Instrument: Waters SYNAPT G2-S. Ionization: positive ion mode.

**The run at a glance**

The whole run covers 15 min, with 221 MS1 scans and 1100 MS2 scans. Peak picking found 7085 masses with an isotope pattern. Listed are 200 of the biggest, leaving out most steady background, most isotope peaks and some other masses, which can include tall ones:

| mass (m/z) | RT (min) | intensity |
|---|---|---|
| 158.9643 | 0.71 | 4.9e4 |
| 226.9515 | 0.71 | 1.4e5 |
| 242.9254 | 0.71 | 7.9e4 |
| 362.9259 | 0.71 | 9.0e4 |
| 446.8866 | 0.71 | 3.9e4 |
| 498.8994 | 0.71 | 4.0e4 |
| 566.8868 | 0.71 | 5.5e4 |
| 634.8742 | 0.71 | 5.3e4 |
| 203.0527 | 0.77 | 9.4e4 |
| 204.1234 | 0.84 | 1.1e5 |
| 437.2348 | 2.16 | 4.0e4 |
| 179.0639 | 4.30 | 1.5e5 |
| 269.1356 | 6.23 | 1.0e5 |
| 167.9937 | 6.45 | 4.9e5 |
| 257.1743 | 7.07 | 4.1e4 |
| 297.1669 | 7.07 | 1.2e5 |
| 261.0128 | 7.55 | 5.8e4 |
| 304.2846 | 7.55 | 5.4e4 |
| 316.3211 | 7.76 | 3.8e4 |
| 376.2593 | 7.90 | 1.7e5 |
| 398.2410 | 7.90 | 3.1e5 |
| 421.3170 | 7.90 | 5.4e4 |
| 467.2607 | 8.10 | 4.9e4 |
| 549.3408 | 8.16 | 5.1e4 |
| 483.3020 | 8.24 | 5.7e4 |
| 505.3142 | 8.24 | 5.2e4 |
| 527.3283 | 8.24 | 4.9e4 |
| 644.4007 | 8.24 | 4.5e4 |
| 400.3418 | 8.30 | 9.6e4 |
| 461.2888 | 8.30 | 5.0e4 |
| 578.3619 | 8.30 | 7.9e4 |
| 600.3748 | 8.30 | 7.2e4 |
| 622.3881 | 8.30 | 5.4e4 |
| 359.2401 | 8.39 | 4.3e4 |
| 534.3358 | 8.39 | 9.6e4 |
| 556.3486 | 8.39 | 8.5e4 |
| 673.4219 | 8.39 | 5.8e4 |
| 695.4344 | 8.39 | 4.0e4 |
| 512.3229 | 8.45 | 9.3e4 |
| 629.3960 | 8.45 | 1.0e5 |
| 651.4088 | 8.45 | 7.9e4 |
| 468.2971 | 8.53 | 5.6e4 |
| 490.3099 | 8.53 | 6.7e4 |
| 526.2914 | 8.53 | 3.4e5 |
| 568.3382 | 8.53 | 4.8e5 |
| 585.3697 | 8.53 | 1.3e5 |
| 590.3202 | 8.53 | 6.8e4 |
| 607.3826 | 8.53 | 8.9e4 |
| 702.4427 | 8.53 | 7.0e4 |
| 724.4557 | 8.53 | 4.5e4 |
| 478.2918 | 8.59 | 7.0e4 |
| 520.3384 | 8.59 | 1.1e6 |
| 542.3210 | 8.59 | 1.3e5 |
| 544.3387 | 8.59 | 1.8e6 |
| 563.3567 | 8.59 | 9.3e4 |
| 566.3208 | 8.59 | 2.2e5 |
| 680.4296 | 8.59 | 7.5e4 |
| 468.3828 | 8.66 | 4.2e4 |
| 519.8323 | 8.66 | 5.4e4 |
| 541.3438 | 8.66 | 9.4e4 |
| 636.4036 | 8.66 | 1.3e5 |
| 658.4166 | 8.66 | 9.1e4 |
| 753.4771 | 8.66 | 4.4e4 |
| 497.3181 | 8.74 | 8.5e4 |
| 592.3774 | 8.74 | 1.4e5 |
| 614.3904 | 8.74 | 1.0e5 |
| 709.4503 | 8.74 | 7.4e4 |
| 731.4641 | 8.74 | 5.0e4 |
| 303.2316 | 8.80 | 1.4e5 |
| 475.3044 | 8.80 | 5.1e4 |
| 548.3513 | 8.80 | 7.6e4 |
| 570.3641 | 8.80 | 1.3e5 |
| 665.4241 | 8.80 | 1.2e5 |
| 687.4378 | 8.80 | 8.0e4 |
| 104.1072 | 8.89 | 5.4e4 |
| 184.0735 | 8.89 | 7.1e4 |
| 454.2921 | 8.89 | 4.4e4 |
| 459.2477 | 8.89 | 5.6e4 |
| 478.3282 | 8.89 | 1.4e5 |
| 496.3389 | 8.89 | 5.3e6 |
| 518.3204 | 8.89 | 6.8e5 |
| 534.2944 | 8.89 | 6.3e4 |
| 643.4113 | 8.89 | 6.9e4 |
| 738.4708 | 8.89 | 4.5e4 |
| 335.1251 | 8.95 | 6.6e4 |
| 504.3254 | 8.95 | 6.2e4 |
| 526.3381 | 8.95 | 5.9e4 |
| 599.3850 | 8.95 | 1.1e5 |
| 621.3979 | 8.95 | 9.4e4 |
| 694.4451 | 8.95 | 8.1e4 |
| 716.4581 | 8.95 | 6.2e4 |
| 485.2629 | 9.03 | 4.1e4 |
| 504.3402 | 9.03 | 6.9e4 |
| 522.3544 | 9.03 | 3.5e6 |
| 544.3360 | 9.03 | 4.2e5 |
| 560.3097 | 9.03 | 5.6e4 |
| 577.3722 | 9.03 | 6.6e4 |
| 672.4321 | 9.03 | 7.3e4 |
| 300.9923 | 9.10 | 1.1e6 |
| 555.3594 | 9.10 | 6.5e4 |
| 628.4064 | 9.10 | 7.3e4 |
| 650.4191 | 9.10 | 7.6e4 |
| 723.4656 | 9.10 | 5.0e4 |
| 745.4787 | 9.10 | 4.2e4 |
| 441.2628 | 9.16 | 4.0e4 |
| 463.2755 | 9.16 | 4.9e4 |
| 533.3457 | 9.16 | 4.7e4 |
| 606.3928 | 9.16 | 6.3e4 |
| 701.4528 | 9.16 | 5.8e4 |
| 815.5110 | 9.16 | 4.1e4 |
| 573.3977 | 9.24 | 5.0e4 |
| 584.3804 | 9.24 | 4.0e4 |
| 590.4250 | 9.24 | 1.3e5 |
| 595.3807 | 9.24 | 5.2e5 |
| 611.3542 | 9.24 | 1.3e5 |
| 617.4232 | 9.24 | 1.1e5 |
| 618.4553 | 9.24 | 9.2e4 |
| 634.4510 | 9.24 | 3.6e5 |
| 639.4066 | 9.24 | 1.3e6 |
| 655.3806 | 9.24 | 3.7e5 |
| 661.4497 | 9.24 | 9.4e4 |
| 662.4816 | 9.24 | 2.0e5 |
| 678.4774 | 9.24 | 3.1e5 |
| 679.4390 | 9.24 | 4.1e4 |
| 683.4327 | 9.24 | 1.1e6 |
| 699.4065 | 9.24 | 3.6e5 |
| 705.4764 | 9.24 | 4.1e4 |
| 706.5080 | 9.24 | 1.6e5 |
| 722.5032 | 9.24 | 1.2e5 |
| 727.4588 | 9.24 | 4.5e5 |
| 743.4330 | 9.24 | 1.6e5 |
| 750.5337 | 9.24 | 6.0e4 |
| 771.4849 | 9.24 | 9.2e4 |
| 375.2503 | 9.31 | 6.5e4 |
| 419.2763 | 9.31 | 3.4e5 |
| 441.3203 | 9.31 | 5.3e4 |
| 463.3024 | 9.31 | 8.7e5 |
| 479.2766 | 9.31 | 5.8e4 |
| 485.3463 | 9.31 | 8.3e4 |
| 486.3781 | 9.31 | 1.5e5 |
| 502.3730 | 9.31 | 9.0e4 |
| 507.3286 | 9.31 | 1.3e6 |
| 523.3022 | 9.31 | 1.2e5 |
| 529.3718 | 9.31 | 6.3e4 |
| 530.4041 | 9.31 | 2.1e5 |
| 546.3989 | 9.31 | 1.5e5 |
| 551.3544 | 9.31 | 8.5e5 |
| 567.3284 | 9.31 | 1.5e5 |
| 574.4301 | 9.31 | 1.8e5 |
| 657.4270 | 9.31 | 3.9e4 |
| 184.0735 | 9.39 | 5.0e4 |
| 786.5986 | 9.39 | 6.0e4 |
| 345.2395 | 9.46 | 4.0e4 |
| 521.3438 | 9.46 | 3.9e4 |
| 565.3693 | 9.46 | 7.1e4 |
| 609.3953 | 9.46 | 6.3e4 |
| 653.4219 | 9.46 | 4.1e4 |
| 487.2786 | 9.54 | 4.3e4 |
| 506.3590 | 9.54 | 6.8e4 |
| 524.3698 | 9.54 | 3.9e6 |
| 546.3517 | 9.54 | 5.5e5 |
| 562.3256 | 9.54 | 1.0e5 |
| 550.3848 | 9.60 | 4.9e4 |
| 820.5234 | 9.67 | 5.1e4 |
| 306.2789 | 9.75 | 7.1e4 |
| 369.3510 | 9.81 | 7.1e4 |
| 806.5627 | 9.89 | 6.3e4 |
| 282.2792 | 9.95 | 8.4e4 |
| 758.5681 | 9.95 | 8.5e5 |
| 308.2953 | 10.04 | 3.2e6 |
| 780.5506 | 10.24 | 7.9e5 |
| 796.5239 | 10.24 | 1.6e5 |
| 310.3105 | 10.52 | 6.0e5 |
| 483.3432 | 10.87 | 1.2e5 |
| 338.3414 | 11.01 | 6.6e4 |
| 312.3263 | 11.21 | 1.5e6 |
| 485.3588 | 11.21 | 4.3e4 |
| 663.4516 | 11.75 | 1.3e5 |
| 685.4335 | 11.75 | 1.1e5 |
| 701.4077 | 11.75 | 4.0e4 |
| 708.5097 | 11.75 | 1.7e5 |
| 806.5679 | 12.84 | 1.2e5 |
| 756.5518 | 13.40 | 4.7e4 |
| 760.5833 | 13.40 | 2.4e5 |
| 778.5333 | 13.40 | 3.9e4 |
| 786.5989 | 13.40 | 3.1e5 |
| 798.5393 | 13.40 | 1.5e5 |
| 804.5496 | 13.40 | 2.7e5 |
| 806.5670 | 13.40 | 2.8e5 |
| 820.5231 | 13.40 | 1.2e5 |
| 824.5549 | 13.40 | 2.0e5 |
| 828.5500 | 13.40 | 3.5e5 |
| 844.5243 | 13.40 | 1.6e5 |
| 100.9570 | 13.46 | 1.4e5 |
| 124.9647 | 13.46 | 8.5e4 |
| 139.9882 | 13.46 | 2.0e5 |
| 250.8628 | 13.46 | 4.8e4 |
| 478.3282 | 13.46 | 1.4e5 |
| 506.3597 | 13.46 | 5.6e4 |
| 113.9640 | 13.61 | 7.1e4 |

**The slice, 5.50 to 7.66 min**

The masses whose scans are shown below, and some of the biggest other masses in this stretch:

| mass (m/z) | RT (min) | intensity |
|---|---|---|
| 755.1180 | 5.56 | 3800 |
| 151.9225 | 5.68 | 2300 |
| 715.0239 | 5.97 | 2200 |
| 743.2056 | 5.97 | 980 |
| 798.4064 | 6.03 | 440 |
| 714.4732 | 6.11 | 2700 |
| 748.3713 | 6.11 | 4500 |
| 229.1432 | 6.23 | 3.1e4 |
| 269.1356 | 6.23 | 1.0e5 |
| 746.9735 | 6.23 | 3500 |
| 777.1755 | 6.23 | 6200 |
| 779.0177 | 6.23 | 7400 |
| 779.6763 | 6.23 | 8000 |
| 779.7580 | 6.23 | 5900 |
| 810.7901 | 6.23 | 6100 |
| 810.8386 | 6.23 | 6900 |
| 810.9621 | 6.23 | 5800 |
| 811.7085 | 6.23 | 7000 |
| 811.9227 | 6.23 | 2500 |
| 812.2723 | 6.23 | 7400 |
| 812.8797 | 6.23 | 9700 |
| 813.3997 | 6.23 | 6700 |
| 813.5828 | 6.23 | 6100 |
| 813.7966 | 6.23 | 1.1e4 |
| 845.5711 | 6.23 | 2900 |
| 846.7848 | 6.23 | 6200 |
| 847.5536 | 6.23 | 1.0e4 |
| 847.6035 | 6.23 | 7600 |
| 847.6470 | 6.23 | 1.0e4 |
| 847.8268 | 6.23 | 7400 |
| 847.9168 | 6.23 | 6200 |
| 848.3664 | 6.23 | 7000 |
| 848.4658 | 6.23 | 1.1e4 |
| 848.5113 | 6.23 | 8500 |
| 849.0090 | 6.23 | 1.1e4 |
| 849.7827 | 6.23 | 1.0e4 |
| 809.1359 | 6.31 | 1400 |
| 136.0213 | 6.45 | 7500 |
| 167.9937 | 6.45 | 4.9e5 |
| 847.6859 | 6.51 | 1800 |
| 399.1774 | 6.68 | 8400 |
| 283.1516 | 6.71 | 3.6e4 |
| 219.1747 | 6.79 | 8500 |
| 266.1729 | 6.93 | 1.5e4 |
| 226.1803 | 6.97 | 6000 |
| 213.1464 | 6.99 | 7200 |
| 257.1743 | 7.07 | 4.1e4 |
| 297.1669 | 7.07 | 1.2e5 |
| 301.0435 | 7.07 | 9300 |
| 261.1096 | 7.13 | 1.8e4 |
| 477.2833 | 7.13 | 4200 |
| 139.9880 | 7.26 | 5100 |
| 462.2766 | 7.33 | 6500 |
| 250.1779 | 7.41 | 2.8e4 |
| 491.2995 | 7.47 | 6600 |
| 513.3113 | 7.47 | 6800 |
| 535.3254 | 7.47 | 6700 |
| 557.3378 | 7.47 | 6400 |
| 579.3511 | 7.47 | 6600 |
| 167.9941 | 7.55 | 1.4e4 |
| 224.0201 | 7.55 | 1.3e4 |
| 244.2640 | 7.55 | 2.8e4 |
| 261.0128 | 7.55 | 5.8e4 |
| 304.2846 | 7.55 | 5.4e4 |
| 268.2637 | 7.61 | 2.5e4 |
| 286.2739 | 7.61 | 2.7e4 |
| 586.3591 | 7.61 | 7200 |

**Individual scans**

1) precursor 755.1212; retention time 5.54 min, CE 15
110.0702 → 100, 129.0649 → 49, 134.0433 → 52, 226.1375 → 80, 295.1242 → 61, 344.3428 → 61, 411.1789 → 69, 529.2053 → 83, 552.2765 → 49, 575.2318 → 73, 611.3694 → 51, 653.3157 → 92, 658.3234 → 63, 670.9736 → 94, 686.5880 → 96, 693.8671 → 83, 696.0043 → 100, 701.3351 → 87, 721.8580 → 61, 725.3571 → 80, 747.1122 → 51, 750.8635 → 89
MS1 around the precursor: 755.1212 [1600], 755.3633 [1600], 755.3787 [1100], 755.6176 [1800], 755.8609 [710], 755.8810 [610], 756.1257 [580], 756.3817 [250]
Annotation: Likely multiply charged ion. Another ion of the same compound would help confirm this. (p = 0.90) The spectrum may be mixed.

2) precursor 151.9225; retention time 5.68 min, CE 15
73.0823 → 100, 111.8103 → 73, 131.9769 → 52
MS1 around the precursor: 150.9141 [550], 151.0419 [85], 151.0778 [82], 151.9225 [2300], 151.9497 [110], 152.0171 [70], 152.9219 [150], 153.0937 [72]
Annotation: Likely inorganic or metal-containing ion. A better scan would help confirm this. (p = 0.77)

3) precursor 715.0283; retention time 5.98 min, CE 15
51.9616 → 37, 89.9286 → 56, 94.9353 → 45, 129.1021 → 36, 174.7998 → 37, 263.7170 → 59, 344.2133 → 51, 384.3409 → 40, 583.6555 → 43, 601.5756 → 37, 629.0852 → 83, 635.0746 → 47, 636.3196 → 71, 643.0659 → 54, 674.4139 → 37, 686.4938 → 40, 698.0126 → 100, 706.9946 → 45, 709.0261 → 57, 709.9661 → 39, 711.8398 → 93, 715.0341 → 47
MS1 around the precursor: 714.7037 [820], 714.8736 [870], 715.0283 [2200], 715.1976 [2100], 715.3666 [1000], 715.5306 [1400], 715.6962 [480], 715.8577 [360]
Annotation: Likely multiply charged ion. Another ion of the same compound would help confirm this. (p = 0.90) The spectrum may be mixed.

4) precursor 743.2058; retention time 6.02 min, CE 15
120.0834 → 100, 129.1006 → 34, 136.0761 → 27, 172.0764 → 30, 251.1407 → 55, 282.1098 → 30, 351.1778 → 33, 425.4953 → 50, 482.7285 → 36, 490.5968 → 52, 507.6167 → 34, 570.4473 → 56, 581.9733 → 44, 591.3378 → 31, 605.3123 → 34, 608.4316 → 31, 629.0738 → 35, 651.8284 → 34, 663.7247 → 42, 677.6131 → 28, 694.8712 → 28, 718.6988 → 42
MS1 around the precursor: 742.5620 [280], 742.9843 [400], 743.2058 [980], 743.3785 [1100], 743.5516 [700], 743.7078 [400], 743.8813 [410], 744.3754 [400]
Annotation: No annotation. The spectrum may be mixed.

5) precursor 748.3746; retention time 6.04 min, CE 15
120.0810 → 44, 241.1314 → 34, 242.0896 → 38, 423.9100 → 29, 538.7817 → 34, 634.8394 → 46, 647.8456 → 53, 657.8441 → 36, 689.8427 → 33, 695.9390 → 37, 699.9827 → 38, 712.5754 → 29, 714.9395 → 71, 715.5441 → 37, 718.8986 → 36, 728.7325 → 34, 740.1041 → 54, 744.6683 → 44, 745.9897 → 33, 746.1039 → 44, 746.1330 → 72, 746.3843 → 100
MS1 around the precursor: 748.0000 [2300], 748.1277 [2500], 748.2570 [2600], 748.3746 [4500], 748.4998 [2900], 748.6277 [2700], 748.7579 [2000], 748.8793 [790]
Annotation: No confident match or formula. The spectrum may be mixed.

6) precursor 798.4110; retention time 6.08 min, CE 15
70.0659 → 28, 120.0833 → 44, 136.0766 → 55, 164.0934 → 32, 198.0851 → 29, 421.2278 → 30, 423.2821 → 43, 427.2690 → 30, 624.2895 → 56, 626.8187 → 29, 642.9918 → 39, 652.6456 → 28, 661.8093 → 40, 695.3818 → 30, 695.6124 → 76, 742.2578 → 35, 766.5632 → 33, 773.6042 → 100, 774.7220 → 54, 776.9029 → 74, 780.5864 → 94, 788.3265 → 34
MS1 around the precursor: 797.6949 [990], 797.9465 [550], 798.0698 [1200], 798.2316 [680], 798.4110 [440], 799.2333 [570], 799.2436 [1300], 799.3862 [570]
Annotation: No confident match or formula. The spectrum may be mixed.

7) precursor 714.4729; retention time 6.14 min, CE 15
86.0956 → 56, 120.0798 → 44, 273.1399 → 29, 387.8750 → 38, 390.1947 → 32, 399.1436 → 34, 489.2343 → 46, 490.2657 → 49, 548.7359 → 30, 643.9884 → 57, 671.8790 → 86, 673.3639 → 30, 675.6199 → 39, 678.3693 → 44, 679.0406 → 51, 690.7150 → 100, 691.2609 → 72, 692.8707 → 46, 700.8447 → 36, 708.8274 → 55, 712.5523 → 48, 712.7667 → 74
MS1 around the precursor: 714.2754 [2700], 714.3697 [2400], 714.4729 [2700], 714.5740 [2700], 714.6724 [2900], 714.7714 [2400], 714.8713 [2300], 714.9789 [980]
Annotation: Unassigned. The spectrum may be mixed.

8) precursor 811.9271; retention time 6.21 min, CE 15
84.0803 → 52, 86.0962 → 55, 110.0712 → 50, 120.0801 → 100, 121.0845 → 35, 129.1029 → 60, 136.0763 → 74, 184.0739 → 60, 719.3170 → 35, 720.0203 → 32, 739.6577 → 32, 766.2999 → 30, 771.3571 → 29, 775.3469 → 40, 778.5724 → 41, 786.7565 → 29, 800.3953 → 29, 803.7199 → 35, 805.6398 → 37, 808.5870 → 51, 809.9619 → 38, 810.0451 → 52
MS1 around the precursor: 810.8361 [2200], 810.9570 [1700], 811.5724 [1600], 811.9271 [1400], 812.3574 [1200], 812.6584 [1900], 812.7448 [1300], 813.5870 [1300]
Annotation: No annotation. The spectrum may be mixed.

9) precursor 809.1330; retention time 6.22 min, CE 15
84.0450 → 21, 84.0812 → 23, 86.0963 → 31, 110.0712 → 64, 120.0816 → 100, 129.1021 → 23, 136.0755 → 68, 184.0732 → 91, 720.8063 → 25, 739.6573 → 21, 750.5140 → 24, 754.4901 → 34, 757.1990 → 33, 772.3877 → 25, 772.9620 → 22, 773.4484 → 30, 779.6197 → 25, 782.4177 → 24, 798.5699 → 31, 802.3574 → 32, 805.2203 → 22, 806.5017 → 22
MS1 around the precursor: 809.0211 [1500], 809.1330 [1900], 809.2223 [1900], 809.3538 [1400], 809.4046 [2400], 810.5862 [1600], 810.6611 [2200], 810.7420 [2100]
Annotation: Unknown. The spectrum may be mixed.

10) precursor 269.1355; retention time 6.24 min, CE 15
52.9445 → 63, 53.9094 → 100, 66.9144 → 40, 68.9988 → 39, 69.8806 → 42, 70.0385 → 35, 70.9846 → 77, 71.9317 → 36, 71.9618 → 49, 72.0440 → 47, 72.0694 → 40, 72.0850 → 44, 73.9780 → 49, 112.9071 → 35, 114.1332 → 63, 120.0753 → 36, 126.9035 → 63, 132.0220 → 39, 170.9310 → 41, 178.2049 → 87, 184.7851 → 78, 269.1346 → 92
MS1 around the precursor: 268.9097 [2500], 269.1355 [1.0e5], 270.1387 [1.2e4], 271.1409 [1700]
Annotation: No confident match or formula.

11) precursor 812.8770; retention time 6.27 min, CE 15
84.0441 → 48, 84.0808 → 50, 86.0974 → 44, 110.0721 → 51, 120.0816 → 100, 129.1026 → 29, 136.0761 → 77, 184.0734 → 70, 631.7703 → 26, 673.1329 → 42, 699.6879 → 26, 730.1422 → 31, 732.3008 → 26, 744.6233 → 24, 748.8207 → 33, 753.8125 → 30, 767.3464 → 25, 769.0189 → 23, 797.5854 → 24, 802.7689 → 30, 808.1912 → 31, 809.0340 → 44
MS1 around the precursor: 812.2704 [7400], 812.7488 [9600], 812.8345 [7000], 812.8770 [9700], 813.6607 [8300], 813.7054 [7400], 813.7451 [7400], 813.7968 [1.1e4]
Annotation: Unassigned. The spectrum may be mixed.

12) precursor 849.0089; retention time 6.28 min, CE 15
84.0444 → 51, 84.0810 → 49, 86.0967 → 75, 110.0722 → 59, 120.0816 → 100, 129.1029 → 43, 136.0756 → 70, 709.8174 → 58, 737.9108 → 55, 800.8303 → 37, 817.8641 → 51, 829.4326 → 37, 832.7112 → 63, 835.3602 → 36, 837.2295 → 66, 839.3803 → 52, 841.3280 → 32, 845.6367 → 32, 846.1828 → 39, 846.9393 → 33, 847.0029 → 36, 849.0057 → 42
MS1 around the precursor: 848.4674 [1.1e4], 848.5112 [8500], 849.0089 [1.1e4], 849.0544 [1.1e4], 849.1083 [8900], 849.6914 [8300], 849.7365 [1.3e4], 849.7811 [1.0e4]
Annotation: No confident match or formula. The spectrum may be mixed.

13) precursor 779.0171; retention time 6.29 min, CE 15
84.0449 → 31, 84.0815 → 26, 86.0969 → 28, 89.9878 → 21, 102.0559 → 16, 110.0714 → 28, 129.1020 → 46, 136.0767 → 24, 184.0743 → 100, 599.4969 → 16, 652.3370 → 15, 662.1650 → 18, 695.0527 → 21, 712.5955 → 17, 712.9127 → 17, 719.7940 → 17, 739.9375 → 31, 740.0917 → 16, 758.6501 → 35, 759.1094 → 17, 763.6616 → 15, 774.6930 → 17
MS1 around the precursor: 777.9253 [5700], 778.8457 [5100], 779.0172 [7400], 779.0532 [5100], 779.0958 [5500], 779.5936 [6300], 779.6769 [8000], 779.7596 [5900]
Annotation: No annotation. The spectrum may be mixed.

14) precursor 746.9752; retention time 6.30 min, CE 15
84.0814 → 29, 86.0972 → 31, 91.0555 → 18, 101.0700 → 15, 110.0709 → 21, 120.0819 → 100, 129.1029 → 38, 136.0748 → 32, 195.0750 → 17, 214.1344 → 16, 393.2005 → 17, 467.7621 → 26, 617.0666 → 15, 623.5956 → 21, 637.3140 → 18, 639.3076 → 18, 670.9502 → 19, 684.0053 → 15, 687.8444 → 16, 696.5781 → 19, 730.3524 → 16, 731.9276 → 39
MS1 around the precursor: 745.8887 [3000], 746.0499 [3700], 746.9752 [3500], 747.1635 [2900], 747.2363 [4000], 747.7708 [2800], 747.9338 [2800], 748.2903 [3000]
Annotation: No confident match or formula. The spectrum may be mixed.

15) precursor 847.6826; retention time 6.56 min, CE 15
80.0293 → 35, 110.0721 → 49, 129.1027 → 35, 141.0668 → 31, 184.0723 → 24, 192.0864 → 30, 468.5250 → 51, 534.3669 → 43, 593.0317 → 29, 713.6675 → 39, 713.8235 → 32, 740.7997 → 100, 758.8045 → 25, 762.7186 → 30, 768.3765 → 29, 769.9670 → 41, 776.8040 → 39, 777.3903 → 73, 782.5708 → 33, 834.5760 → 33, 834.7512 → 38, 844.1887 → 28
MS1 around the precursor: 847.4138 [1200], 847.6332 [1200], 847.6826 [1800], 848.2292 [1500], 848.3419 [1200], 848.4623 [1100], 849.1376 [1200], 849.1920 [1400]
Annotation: Not annotated. The spectrum may be mixed.

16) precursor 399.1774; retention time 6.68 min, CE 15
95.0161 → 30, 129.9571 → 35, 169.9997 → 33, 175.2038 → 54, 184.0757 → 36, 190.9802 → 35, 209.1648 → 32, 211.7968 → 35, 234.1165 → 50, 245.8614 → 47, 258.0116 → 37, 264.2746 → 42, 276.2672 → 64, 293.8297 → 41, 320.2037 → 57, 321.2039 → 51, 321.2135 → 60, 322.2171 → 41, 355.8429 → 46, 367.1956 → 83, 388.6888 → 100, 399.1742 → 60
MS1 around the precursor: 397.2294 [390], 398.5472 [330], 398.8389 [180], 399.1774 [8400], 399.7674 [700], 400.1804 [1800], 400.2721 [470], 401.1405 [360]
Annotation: No annotation.

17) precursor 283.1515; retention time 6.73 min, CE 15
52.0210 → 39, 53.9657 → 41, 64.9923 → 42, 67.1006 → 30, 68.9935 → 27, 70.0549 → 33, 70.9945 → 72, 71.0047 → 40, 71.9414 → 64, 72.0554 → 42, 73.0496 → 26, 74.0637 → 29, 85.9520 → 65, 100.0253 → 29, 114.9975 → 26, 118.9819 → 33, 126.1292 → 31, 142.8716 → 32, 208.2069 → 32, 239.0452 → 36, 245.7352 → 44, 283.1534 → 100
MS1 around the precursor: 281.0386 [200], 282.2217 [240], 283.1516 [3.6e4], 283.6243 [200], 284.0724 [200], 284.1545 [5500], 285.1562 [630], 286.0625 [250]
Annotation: Unassigned.

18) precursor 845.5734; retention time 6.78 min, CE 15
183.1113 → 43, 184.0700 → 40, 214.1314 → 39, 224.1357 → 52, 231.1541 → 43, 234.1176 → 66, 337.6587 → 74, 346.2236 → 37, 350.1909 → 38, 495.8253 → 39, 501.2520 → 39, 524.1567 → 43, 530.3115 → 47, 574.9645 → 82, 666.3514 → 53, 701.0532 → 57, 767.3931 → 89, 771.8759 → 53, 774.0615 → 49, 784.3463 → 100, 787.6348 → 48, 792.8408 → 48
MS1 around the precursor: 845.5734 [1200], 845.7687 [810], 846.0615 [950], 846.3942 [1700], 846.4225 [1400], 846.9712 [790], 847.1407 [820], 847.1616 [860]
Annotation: Ion formula probably C46H83N2NaO8P+. Another ion of the same compound would help confirm this. The spectrum may be mixed.

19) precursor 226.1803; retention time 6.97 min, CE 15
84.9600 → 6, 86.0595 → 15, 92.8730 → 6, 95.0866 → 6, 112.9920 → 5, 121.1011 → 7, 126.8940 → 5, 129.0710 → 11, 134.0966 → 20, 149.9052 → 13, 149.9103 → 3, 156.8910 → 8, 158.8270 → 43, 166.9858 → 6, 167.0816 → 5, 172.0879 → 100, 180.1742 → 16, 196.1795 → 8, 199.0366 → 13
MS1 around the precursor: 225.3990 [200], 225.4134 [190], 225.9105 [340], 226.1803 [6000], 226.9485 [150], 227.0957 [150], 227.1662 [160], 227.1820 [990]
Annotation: Ion formula probably C13H24NO2+. A better scan would help confirm this. Some main peaks are unassigned, so the spectrum may be mixed.

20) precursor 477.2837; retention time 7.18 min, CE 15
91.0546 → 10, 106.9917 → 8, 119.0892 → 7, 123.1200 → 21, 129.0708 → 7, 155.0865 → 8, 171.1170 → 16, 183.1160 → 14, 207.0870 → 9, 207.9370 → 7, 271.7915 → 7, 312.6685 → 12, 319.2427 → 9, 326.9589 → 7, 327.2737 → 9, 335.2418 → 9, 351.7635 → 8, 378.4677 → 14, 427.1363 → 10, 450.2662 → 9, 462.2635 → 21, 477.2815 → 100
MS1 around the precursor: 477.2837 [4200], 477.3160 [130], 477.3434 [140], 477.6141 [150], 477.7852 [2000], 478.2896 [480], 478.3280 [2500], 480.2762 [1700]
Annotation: No annotation.

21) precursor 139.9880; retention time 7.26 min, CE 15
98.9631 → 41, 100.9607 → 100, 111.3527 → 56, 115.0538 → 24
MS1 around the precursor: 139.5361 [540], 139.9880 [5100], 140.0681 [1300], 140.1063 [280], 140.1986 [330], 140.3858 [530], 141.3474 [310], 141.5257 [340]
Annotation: Likely inorganic or metal-containing ion. A better scan would help confirm this. (p = 0.78) The spectrum may be mixed.

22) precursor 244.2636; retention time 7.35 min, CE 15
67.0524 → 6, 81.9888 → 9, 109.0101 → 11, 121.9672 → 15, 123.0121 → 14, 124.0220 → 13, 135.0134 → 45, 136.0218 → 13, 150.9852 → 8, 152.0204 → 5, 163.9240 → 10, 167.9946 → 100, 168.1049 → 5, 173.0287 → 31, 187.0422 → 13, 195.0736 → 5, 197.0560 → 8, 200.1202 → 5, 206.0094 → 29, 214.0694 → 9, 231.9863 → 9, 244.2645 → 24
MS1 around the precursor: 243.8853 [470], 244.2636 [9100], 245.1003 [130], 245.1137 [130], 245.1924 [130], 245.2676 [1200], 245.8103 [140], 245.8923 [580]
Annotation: Ion formula probably C15H34NO+. A better scan would help confirm this. Some main peaks are unassigned, so the spectrum may be mixed.

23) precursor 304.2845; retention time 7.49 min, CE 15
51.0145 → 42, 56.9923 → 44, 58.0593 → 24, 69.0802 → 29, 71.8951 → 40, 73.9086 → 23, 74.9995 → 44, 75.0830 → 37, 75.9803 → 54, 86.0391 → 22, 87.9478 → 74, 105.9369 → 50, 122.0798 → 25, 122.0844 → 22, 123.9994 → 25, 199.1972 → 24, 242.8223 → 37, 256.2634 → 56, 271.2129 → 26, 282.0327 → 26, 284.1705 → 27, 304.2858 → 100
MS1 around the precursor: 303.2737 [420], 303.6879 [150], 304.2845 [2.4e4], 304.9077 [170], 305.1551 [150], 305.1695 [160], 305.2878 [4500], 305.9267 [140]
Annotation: Ion formula C17H38NO3+; adduct and structure open. A better scan would help confirm this. Some main peaks are unassigned, so the spectrum may be mixed.

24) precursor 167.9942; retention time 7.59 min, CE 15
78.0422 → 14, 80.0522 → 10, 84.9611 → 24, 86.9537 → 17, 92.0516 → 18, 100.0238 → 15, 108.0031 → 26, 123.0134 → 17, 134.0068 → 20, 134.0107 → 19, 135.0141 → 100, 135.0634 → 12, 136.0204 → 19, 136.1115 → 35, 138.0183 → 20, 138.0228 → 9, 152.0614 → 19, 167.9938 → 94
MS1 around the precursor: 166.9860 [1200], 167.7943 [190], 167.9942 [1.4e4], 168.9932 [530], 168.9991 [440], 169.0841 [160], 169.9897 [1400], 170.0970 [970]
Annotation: Ion formula C7H6NS2+; adduct and structure open. A better scan would help confirm this.

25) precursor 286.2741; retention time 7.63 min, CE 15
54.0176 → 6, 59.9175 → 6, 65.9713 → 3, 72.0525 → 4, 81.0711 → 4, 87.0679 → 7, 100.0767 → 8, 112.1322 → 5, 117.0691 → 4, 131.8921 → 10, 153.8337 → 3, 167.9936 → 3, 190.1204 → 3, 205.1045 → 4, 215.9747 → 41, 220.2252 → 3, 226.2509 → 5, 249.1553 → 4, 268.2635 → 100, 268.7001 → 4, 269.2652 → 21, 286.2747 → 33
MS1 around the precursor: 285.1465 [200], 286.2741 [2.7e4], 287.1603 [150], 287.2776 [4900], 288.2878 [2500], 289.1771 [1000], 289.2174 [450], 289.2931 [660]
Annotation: Ion formula probably C17H36NO2+. (p = 0.80).
Peak formulas, by exact mass:
  m/z 100.0767 C5H10NO+
  m/z 268.2635 C17H34NO+
  m/z 286.2747 C17H36NO2+ (precursor)

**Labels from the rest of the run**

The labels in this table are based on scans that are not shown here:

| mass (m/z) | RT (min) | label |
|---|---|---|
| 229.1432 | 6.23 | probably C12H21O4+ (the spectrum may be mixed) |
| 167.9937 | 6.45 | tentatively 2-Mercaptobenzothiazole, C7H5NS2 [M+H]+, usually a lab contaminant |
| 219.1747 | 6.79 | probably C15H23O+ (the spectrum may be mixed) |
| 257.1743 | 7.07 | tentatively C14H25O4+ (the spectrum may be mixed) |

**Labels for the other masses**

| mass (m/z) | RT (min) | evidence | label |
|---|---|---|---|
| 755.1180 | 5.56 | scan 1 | probably a multiply charged ion |
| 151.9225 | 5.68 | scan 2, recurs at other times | probably an inorganic or metal-containing ion (perhaps background, or a peak's tail) |
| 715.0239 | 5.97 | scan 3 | probably a multiply charged ion |
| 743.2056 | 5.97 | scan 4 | unassigned |
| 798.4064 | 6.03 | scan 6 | unassigned |
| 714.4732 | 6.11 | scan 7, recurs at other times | unassigned (perhaps background, or a peak's tail) |
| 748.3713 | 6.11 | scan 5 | unassigned |
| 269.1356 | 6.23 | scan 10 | unassigned |
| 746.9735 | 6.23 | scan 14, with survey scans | probably an isotope peak of 746.6498 |
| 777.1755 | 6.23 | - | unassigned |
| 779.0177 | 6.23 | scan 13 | unassigned |
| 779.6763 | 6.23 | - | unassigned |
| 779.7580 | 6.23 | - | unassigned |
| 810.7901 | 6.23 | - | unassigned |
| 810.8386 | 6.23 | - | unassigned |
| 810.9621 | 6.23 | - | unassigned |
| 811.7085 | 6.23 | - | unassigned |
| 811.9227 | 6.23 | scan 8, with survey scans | probably an isotope peak of 811.4214 |
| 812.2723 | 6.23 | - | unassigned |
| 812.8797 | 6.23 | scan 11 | unassigned |
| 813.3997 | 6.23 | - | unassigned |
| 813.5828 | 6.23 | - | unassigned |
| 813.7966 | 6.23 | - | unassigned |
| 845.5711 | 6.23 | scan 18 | tentatively C46H83N2NaO8P+ (the spectrum may be mixed) |
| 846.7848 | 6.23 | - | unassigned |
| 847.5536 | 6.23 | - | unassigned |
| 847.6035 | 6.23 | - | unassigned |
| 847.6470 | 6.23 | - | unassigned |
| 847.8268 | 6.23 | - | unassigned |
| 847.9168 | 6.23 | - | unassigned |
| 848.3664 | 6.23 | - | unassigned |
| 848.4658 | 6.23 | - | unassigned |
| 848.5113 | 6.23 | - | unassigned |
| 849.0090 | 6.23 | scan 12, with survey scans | probably an isotope peak of 848.5113 |
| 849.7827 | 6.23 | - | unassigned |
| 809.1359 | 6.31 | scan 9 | unassigned |
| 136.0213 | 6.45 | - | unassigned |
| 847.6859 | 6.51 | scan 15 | unassigned |
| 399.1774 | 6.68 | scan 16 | unassigned |
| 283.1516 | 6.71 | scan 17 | unassigned |
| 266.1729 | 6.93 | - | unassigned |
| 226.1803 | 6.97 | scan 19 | tentatively C13H24NO2+ (the spectrum may be mixed) |
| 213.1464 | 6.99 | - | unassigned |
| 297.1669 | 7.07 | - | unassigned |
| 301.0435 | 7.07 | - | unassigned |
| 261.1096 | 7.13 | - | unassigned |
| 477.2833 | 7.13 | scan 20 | unassigned |
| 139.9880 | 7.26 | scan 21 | probably an inorganic or metal-containing ion |
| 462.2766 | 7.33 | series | likely an ethoxylated polymer, one of a series 44.026 Da apart in neutral mass |
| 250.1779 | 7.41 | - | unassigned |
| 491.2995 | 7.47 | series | likely an ethoxylated polymer, one of a series 44.026 Da apart in neutral mass |
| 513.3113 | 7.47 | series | likely an ethoxylated polymer, one of a series 44.026 Da apart in neutral mass |
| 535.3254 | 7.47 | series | likely an ethoxylated polymer, one of a series 44.026 Da apart in neutral mass |
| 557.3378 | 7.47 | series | likely an ethoxylated polymer, one of a series 44.026 Da apart in neutral mass |
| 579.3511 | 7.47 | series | likely an ethoxylated polymer, one of a series 44.026 Da apart in neutral mass |
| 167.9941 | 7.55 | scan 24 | probably C7H6NS2+ |
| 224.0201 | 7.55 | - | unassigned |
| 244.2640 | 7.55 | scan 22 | tentatively C15H34NO+ (the spectrum may be mixed) |
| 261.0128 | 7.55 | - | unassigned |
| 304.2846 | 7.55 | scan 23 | probably C17H38NO3+ (the spectrum may be mixed) |
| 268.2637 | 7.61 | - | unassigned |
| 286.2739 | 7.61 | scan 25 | tentatively C17H36NO2+ |
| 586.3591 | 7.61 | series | likely an ethoxylated polymer, one of a series 44.026 Da apart in neutral mass |